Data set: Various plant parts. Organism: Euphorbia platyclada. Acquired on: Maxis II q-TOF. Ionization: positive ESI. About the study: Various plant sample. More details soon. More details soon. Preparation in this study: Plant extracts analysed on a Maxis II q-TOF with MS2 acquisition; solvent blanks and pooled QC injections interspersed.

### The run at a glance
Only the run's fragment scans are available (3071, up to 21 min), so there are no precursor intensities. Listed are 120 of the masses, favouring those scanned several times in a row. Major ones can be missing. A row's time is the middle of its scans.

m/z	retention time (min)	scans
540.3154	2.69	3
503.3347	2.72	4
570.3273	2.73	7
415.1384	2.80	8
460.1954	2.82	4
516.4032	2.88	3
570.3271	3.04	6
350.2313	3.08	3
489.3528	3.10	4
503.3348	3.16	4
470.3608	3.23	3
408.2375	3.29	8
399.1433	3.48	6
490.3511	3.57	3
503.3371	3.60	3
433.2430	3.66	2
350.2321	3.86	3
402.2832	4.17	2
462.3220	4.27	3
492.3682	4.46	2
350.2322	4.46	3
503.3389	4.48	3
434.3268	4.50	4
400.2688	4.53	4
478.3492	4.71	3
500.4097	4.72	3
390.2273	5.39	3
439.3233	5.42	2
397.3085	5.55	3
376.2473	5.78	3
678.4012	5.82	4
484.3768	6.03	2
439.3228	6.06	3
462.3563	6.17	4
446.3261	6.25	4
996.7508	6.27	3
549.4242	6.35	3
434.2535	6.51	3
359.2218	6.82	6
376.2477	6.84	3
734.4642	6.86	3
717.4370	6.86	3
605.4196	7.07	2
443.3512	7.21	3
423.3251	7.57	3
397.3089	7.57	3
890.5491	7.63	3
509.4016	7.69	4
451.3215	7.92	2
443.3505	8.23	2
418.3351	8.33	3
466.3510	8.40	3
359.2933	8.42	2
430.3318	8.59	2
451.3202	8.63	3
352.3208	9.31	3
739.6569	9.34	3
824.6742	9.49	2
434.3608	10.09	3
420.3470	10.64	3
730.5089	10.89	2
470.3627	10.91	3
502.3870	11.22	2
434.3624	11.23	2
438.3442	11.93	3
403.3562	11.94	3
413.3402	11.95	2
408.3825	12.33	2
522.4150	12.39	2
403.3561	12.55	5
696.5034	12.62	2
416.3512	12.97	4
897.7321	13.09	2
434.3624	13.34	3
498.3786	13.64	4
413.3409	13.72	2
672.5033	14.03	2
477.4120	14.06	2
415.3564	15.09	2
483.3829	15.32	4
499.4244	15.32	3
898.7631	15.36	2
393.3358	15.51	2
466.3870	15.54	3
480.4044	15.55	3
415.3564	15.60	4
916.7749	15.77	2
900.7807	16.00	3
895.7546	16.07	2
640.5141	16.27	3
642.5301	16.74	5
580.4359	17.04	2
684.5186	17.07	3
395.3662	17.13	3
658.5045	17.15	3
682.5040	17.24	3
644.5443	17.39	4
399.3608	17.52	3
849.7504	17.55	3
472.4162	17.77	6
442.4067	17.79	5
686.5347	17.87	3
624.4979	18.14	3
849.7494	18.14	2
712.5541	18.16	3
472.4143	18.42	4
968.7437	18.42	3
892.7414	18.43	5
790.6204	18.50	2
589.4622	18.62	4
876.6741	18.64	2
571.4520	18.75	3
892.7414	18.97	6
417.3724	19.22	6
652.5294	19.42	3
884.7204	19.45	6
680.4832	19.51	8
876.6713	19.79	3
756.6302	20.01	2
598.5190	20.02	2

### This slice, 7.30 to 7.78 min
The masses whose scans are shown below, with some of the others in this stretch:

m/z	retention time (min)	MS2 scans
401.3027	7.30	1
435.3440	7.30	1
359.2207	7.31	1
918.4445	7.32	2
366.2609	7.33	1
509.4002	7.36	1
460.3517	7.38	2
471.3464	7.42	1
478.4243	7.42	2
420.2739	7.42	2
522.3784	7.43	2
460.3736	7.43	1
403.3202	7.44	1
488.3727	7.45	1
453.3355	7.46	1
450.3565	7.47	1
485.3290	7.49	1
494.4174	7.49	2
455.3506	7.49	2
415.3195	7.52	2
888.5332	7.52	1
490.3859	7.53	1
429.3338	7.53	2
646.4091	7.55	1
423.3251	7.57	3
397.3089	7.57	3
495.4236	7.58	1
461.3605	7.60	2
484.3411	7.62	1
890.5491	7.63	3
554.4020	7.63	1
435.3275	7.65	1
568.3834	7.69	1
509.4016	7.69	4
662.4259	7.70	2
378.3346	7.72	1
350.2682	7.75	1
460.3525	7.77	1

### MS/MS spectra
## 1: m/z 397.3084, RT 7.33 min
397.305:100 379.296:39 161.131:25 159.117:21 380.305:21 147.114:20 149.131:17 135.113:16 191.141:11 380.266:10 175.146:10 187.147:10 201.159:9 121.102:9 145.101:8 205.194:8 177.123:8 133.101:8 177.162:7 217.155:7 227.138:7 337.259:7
Best ion formula, uncertain: C27H41O2+. (p = 0.56).
Annotated peaks:
- m/z 145.101 C11H13+
- m/z 159.117 C12H15+
- m/z 175.146 C13H19+
- m/z 187.147 C14H19+
- m/z 191.141 C13H19O+
- m/z 379.296 C27H39O+
- m/z 397.305 C27H41O2+ precursor

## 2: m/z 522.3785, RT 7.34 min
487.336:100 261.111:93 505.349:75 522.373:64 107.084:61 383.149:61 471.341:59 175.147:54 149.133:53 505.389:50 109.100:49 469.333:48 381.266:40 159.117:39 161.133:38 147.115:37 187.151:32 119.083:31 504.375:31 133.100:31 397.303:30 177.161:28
Best ion formula, uncertain: C30H52NO6+. (p = 0.85).
Annotated peaks:
- m/z 107.084 C8H11+
- m/z 109.100 C8H13+
- m/z 119.083 C9H11+
- m/z 159.117 C12H15+
- m/z 175.147 C13H19+
- m/z 261.111 C15H17O4+
- m/z 381.266 C22H37O5+
- m/z 469.333 C30H45O4+
- m/z 487.336 C30H47O5+
- m/z 505.349 C30H49O6+
- m/z 522.373 C30H52NO6+ precursor

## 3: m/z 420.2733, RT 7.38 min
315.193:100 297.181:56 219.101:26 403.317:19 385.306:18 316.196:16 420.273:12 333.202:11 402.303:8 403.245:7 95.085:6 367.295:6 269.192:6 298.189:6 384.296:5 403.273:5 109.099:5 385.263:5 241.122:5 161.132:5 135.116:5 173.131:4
Likely formula C24H34O5 ([M+NH4]+, ion C24H38NO5+). (p = 0.83).
Annotated peaks:
- m/z 95.085 C7H11+
- m/z 109.099 C8H13+
- m/z 135.116 C10H15+
- m/z 219.101 C13H15O3+
- m/z 269.192 C19H25O+
- m/z 315.193 C20H27O3+
- m/z 333.202 C20H29O4+
- m/z 403.245 C24H35O5+
- m/z 420.273 C24H38NO5+ precursor

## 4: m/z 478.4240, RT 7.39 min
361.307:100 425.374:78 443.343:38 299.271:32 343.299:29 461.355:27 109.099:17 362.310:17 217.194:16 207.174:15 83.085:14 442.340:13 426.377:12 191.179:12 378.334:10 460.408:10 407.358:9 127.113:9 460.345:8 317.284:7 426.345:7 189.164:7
Likely formula C30H52O3 ([M+NH4]+, ion C30H56NO3+). (p = 0.94).
Annotated peaks:
- m/z 83.085 C6H11+
- m/z 109.099 C8H13+
- m/z 127.113 C8H15O+
- m/z 207.174 C14H23O+
- m/z 317.284 C22H37O+
- m/z 361.307 C24H41O2+
- m/z 378.334 C24H44NO2+
- m/z 425.374 C30H49O+

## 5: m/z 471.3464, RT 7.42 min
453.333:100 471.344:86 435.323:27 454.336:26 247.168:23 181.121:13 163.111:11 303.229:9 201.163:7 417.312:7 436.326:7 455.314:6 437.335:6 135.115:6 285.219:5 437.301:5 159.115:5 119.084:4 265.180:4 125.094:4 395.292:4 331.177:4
The ion is C30H47O4+. (p = 1.00).
Annotated peaks:
- m/z 119.084 C9H11+
- m/z 125.094 C8H13O+
- m/z 135.115 C10H15+
- m/z 163.111 C11H15O+
- m/z 181.121 C11H17O2+
- m/z 201.163 C15H21+
- m/z 247.168 C16H23O2+
- m/z 265.180 C16H25O3+
- m/z 285.219 C20H29O+
- m/z 303.229 C20H31O2+
- m/z 395.292 C27H39O2+
- m/z 417.312 C30H41O+
- m/z 435.323 C30H43O2+
- m/z 437.301 C29H41O3+
- m/z 453.333 C30H45O3+
- m/z 455.314 C29H43O4+
- m/z 471.344 C30H47O4+ precursor

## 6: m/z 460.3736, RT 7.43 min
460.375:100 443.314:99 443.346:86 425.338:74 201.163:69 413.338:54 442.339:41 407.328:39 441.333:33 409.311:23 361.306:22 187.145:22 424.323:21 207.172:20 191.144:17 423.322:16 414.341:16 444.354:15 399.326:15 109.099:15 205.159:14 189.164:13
Likely formula C29H46O3 ([M+NH4]+, ion C29H50NO3+). This scan alone may not settle the call. (p = 0.78).
Annotated peaks:
- m/z 109.099 C8H13+
- m/z 191.144 C13H19O+
- m/z 201.163 C15H21+
- m/z 205.159 C14H21O+
- m/z 207.172 C14H23O+
- m/z 361.306 C24H41O2+
- m/z 399.326 C27H43O2+
- m/z 407.328 C29H43O+
- m/z 413.338 C28H45O2+
- m/z 425.338 C29H45O2+
- m/z 443.346 C29H47O3+
- m/z 460.375 C29H50NO3+ precursor

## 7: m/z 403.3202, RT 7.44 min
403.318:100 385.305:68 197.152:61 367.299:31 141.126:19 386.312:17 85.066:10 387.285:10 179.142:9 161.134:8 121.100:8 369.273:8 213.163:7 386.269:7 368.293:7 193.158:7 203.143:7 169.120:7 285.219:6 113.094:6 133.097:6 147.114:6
Best ion formula, uncertain: C26H43O3+. (p = 0.54).
Annotated peaks:
- m/z 85.066 C5H9O+
- m/z 113.094 C7H13O+
- m/z 141.126 C9H17O+
- m/z 179.142 C12H19O+
- m/z 193.158 C13H21O+
- m/z 197.152 C12H21O2+
- m/z 203.143 C14H19O+
- m/z 213.163 C16H21+
- m/z 285.219 C20H29O+
- m/z 367.299 C26H39O+
- m/z 385.305 C26H41O2+
- m/z 387.285 C25H39O3+
- m/z 403.318 C26H43O3+ precursor

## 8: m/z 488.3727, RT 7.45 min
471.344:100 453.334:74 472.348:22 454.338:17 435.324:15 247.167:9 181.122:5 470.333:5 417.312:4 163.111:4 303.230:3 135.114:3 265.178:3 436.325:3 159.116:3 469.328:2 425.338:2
Likely formula C30H46O4 ([M+NH4]+, ion C30H50NO4+). (p = 0.97).
Annotated peaks:
- m/z 181.122 C11H17O2+
- m/z 247.167 C16H23O2+
- m/z 417.312 C30H41O+
- m/z 435.324 C30H43O2+
- m/z 453.334 C30H45O3+
- m/z 471.344 C30H47O4+

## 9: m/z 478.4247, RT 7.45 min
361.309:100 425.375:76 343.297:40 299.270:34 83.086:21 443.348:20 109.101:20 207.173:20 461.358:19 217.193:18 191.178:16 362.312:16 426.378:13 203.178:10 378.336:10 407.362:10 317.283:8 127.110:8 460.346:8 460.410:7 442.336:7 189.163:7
Likely formula C30H52O3 ([M+NH4]+, ion C30H56NO3+). (p = 0.95).
Annotated peaks:
- m/z 83.086 C6H11+
- m/z 109.101 C8H13+
- m/z 127.110 C8H15O+
- m/z 207.173 C14H23O+
- m/z 317.283 C22H37O+
- m/z 361.309 C24H41O2+
- m/z 378.336 C24H44NO2+
- m/z 407.362 C30H47+
- m/z 425.375 C30H49O+
- m/z 460.410 C30H54NO2+

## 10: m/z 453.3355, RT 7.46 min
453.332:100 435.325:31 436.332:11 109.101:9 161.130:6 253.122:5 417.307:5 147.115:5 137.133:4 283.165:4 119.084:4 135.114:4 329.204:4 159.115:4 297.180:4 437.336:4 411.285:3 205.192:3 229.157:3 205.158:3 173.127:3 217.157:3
The ion is C30H45O3+. (p = 0.94).
Annotated peaks:
- m/z 109.101 C8H13+
- m/z 119.084 C9H11+
- m/z 147.115 C11H15+
- m/z 159.115 C12H15+
- m/z 205.158 C14H21O+
- m/z 217.157 C15H21O+
- m/z 229.157 C16H21O+
- m/z 253.122 C17H17O2+
- m/z 283.165 C19H23O2+
- m/z 411.285 C27H39O3+
- m/z 435.325 C30H43O2+
- m/z 453.332 C30H45O3+ precursor

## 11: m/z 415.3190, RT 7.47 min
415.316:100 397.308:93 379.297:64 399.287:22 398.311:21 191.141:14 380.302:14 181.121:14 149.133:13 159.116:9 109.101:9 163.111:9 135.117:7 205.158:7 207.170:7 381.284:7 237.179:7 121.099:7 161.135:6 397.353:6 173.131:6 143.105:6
Likely formula C27H42O3 ([M+H]+, ion C27H43O3+). (p = 0.79).
Annotated peaks:
- m/z 109.101 C8H13+
- m/z 135.117 C10H15+
- m/z 143.105 C8H15O2+
- m/z 159.116 C12H15+
- m/z 163.111 C11H15O+
- m/z 173.131 C13H17+
- m/z 181.121 C11H17O2+
- m/z 191.141 C13H19O+
- m/z 205.158 C14H21O+
- m/z 379.297 C27H39O+
- m/z 397.308 C27H41O2+
- m/z 399.287 C26H39O3+
- m/z 415.316 C27H43O3+ precursor

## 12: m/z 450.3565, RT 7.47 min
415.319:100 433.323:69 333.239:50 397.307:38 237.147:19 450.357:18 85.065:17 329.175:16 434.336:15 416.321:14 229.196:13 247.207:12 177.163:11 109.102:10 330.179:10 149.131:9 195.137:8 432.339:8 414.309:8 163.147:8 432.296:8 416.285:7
Best ion formula, uncertain: C27H48NO4+. (p = 0.59).
Annotated peaks:
- m/z 85.065 C5H9O+
- m/z 109.102 C8H13+
- m/z 163.147 C12H19+
- m/z 195.137 C12H19O2+
- m/z 229.196 C17H25+
- m/z 237.147 C14H21O3+
- m/z 247.207 C17H27O+
- m/z 333.239 C21H33O3+
- m/z 397.307 C27H41O2+
- m/z 415.319 C27H43O3+
- m/z 450.357 C27H48NO4+ precursor

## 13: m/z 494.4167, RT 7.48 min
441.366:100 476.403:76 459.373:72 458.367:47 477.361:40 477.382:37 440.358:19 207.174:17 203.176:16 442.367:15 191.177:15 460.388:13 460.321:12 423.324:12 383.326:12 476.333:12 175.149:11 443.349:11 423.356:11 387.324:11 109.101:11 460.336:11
Best ion formula, uncertain: C30H56NO4+. This scan alone may not settle the call.

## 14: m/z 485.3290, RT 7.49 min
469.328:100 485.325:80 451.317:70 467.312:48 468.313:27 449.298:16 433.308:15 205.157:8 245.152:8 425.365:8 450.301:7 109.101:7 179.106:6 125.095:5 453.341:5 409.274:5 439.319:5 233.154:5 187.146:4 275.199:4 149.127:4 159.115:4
The ion is C30H45O5+.

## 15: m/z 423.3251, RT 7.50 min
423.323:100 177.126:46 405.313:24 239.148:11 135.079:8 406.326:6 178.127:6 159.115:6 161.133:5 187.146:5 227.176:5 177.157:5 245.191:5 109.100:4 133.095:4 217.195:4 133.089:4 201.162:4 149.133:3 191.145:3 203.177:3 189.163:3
The ion is C29H43O2+. (p = 0.99).
Annotated peaks:
- m/z 109.100 C8H13+
- m/z 135.079 C9H11O+
- m/z 159.115 C12H15+
- m/z 177.126 C12H17O+
- m/z 187.146 C14H19+
- m/z 191.145 C13H19O+
- m/z 201.162 C15H21+
- m/z 227.176 C17H23+
- m/z 245.191 C17H25O+
- m/z 405.313 C29H41O+
- m/z 423.323 C29H43O2+ precursor

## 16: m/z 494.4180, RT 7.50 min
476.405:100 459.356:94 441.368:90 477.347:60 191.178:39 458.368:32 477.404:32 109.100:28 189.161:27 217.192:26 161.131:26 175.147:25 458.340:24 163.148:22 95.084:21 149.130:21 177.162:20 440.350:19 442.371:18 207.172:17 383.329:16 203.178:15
Best ion formula, uncertain: C30H56NO4+. (p = 0.66).
Annotated peaks:
- m/z 95.084 C7H11+
- m/z 109.100 C8H13+
- m/z 163.148 C12H19+
- m/z 175.147 C13H19+
- m/z 207.172 C14H23O+
- m/z 383.329 C27H43O+
- m/z 441.368 C30H49O2+
- m/z 476.405 C30H54NO3+

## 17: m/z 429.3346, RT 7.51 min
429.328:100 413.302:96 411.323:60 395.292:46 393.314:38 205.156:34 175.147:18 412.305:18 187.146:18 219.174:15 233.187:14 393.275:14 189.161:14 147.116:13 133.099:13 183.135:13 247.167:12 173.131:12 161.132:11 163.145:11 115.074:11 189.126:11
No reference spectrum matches. Tentative formulas, best first: C23H45N2O5+ 0.64. Top candidate: [M+H]+ of C23H44N2O5. If C23H45N2O5+: assigned ions: 413.302 C22H41N2O5+, 412.305 C23H42NO5+, 411.323 C23H43N2O4+, 395.292 C22H39N2O4+, 393.314 C23H41N2O3+, 247.167 C11H23N2O4+, 233.187 C11H25N2O3+, 219.174 C15H23O+, 189.126 C13H17O+, 187.146 C14H19+, 175.147 C13H19+, 173.131 C13H17+, 163.145 C7H19N2O2+, 147.116 C11H15+, 115.074 C6H11O2+. Mass differences fit NH3 to 412.305, H2O to 411.323, 2 H2O to 393.314.

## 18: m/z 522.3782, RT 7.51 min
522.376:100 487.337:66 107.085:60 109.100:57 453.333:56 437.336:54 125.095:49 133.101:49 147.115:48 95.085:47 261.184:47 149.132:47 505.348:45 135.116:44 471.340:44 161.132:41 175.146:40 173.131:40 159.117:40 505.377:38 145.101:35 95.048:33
Best ion formula, uncertain: C30H52NO6+. This scan alone may not settle the call. (p = 0.82).
Annotated peaks:
- m/z 95.048 C6H7O+
- m/z 95.085 C7H11+
- m/z 107.085 C8H11+
- m/z 109.100 C8H13+
- m/z 125.095 C8H13O+
- m/z 135.116 C10H15+
- m/z 145.101 C11H13+
- m/z 147.115 C11H15+
- m/z 159.117 C12H15+
- m/z 173.131 C13H17+
- m/z 175.146 C13H19+
- m/z 261.184 C17H25O2+
- m/z 487.337 C30H47O5+
- m/z 505.348 C30H49O6+
- m/z 522.376 C30H52NO6+ precursor

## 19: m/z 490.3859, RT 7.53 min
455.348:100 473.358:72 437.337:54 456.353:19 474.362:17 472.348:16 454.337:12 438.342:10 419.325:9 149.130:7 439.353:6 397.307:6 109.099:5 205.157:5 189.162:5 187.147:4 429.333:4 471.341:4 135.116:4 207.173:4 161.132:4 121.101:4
Likely formula C30H48O4 ([M+NH4]+, ion C30H52NO4+). (p = 0.98).
Annotated peaks:
- m/z 135.116 C10H15+
- m/z 187.147 C14H19+
- m/z 205.157 C14H21O+
- m/z 207.173 C14H23O+
- m/z 397.307 C27H41O2+
- m/z 419.325 C30H43O+
- m/z 429.333 C28H45O3+
- m/z 437.337 C30H45O2+
- m/z 455.348 C30H47O3+
- m/z 473.358 C30H49O4+

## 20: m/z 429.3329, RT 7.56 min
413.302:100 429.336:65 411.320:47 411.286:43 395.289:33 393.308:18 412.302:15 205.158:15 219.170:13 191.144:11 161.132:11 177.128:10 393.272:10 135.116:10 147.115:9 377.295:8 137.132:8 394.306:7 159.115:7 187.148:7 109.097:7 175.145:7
Best ion formula, uncertain: C28H45O3+. This scan alone may not settle the call. (p = 0.74).
Annotated peaks:
- m/z 135.116 C10H15+
- m/z 147.115 C11H15+
- m/z 159.115 C12H15+
- m/z 177.128 C12H17O+
- m/z 187.148 C14H19+
- m/z 191.144 C13H19O+
- m/z 205.158 C14H21O+
- m/z 395.289 C27H39O2+
- m/z 411.320 C28H43O2+
- m/z 413.302 C27H41O3+
- m/z 429.336 C28H45O3+ precursor

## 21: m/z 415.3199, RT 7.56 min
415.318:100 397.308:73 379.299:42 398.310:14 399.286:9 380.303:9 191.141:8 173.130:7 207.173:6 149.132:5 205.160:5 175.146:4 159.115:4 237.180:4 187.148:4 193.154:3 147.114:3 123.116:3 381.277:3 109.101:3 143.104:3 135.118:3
The ion is C27H43O3+. (p = 1.00).
Annotated peaks:
- m/z 109.101 C8H13+
- m/z 123.116 C9H15+
- m/z 135.118 C10H15+
- m/z 159.115 C12H15+
- m/z 175.146 C13H19+
- m/z 187.148 C14H19+
- m/z 191.141 C13H19O+
- m/z 205.160 C14H21O+
- m/z 207.173 C14H23O+
- m/z 379.299 C27H39O+
- m/z 381.277 C26H37O2+
- m/z 397.308 C27H41O2+
- m/z 399.286 C26H39O3+
- m/z 415.318 C27H43O3+ precursor

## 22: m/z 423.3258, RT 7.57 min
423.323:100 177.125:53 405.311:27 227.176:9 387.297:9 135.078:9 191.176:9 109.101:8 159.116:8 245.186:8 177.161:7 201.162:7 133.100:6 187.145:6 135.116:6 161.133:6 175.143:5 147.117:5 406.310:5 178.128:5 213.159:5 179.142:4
The ion is C29H43O2+. (p = 0.99).
Annotated peaks:
- m/z 109.101 C8H13+
- m/z 135.078 C9H11O+
- m/z 135.116 C10H15+
- m/z 147.117 C11H15+
- m/z 159.116 C12H15+
- m/z 177.125 C12H17O+
- m/z 179.142 C12H19O+
- m/z 201.162 C15H21+
- m/z 405.311 C29H41O+
- m/z 423.323 C29H43O2+ precursor

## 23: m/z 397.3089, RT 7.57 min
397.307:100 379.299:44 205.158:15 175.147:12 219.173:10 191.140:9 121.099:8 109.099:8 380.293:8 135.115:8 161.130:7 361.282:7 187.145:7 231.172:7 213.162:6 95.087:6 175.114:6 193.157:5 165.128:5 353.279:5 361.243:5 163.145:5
The ion is C27H41O2+. (p = 1.00).
Annotated peaks:
- m/z 95.087 C7H11+
- m/z 135.115 C10H15+
- m/z 165.128 C11H17O+
- m/z 175.147 C13H19+
- m/z 193.157 C13H21O+
- m/z 205.158 C14H21O+
- m/z 213.162 C16H21+
- m/z 219.173 C15H23O+
- m/z 231.172 C16H23O+
- m/z 353.279 C25H37O+
- m/z 379.299 C27H39O+
- m/z 397.307 C27H41O2+ precursor

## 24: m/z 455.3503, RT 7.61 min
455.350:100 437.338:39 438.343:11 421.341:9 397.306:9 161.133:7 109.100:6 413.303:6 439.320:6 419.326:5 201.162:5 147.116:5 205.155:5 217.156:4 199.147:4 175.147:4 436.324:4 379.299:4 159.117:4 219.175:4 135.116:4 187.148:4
Likely formula C30H46O3 ([M+H]+, ion C30H47O3+). (p = 0.77).
Annotated peaks:
- m/z 109.100 C8H13+
- m/z 135.116 C10H15+
- m/z 147.116 C11H15+
- m/z 159.117 C12H15+
- m/z 175.147 C13H19+
- m/z 187.148 C14H19+
- m/z 199.147 C15H19+
- m/z 201.162 C15H21+
- m/z 217.156 C15H21O+
- m/z 219.175 C15H23O+
- m/z 379.299 C27H39O+
- m/z 397.306 C27H41O2+
- m/z 413.303 C27H41O3+
- m/z 419.326 C30H43O+
- m/z 437.338 C30H45O2+
- m/z 439.320 C29H43O3+
- m/z 455.350 C30H47O3+ precursor

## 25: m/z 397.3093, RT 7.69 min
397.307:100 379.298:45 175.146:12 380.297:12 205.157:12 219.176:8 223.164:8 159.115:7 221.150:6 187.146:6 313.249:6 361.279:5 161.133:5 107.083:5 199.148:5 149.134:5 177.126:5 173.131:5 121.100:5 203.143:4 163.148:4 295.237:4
The ion is C27H41O2+. Possibly formed in the source. (p = 1.00).
Annotated peaks:
- m/z 159.115 C12H15+
- m/z 163.148 C12H19+
- m/z 173.131 C13H17+
- m/z 175.146 C13H19+
- m/z 177.126 C12H17O+
- m/z 187.146 C14H19+
- m/z 199.148 C15H19+
- m/z 203.143 C14H19O+
- m/z 205.157 C14H21O+
- m/z 219.176 C15H23O+
- m/z 313.249 C22H33O+
- m/z 379.298 C27H39O+
- m/z 397.307 C27H41O2+ precursor

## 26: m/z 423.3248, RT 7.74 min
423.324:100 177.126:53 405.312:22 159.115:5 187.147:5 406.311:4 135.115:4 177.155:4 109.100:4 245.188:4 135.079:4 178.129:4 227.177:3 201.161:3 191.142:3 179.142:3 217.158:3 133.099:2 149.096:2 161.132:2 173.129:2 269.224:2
The ion is C29H43O2+. (p = 0.99).
Annotated peaks:
- m/z 109.100 C8H13+
- m/z 135.079 C9H11O+
- m/z 135.115 C10H15+
- m/z 149.096 C10H13O+
- m/z 159.115 C12H15+
- m/z 177.126 C12H17O+
- m/z 179.142 C12H19O+
- m/z 187.147 C14H19+
- m/z 191.142 C13H19O+
- m/z 217.158 C15H21O+
- m/z 227.177 C17H23+
- m/z 245.188 C17H25O+
- m/z 405.312 C29H41O+
- m/z 423.324 C29H43O2+ precursor

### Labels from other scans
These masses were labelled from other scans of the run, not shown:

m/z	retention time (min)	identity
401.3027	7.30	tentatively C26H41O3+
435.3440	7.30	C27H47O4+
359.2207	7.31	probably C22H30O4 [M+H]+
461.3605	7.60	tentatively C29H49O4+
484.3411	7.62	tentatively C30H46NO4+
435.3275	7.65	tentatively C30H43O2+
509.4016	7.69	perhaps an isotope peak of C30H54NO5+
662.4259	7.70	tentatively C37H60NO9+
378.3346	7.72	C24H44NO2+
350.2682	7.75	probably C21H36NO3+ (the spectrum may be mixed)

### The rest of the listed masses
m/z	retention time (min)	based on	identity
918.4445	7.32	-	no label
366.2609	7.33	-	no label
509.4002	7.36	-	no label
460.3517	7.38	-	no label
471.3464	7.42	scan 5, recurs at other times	C30H47O4+ (perhaps background, or a peak's tail)
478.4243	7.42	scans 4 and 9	probably C30H52O3 [M+NH4]+
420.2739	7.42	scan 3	probably C24H34O5 [M+NH4]+
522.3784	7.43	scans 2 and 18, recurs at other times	tentatively C30H52NO6+ (perhaps background, or a peak's tail)
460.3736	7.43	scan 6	probably C29H46O3 [M+NH4]+
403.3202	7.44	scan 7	tentatively C26H43O3+
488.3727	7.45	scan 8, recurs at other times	probably C30H46O4 [M+NH4]+ (perhaps background, or a peak's tail)
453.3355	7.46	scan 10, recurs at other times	C30H45O3+ (perhaps background, or a peak's tail)
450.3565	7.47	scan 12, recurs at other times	tentatively C27H48NO4+ (perhaps background, or a peak's tail)
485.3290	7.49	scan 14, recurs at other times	probably C30H45O5+ (perhaps background, or a peak's tail)
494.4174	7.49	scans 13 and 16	tentatively C30H56NO4+
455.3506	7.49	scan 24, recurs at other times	probably C30H46O3 [M+H]+ (perhaps background, or a peak's tail)
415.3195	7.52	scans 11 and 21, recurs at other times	probably C27H42O3 [M+H]+ (perhaps background, or a peak's tail)
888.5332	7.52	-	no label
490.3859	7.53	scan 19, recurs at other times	probably C30H48O4 [M+NH4]+ (perhaps background, or a peak's tail)
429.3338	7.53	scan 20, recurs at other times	tentatively C28H45O3+ (perhaps background, or a peak's tail)
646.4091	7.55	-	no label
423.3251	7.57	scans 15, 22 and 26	C29H43O2+
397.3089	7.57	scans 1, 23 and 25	tentatively C27H41O2+
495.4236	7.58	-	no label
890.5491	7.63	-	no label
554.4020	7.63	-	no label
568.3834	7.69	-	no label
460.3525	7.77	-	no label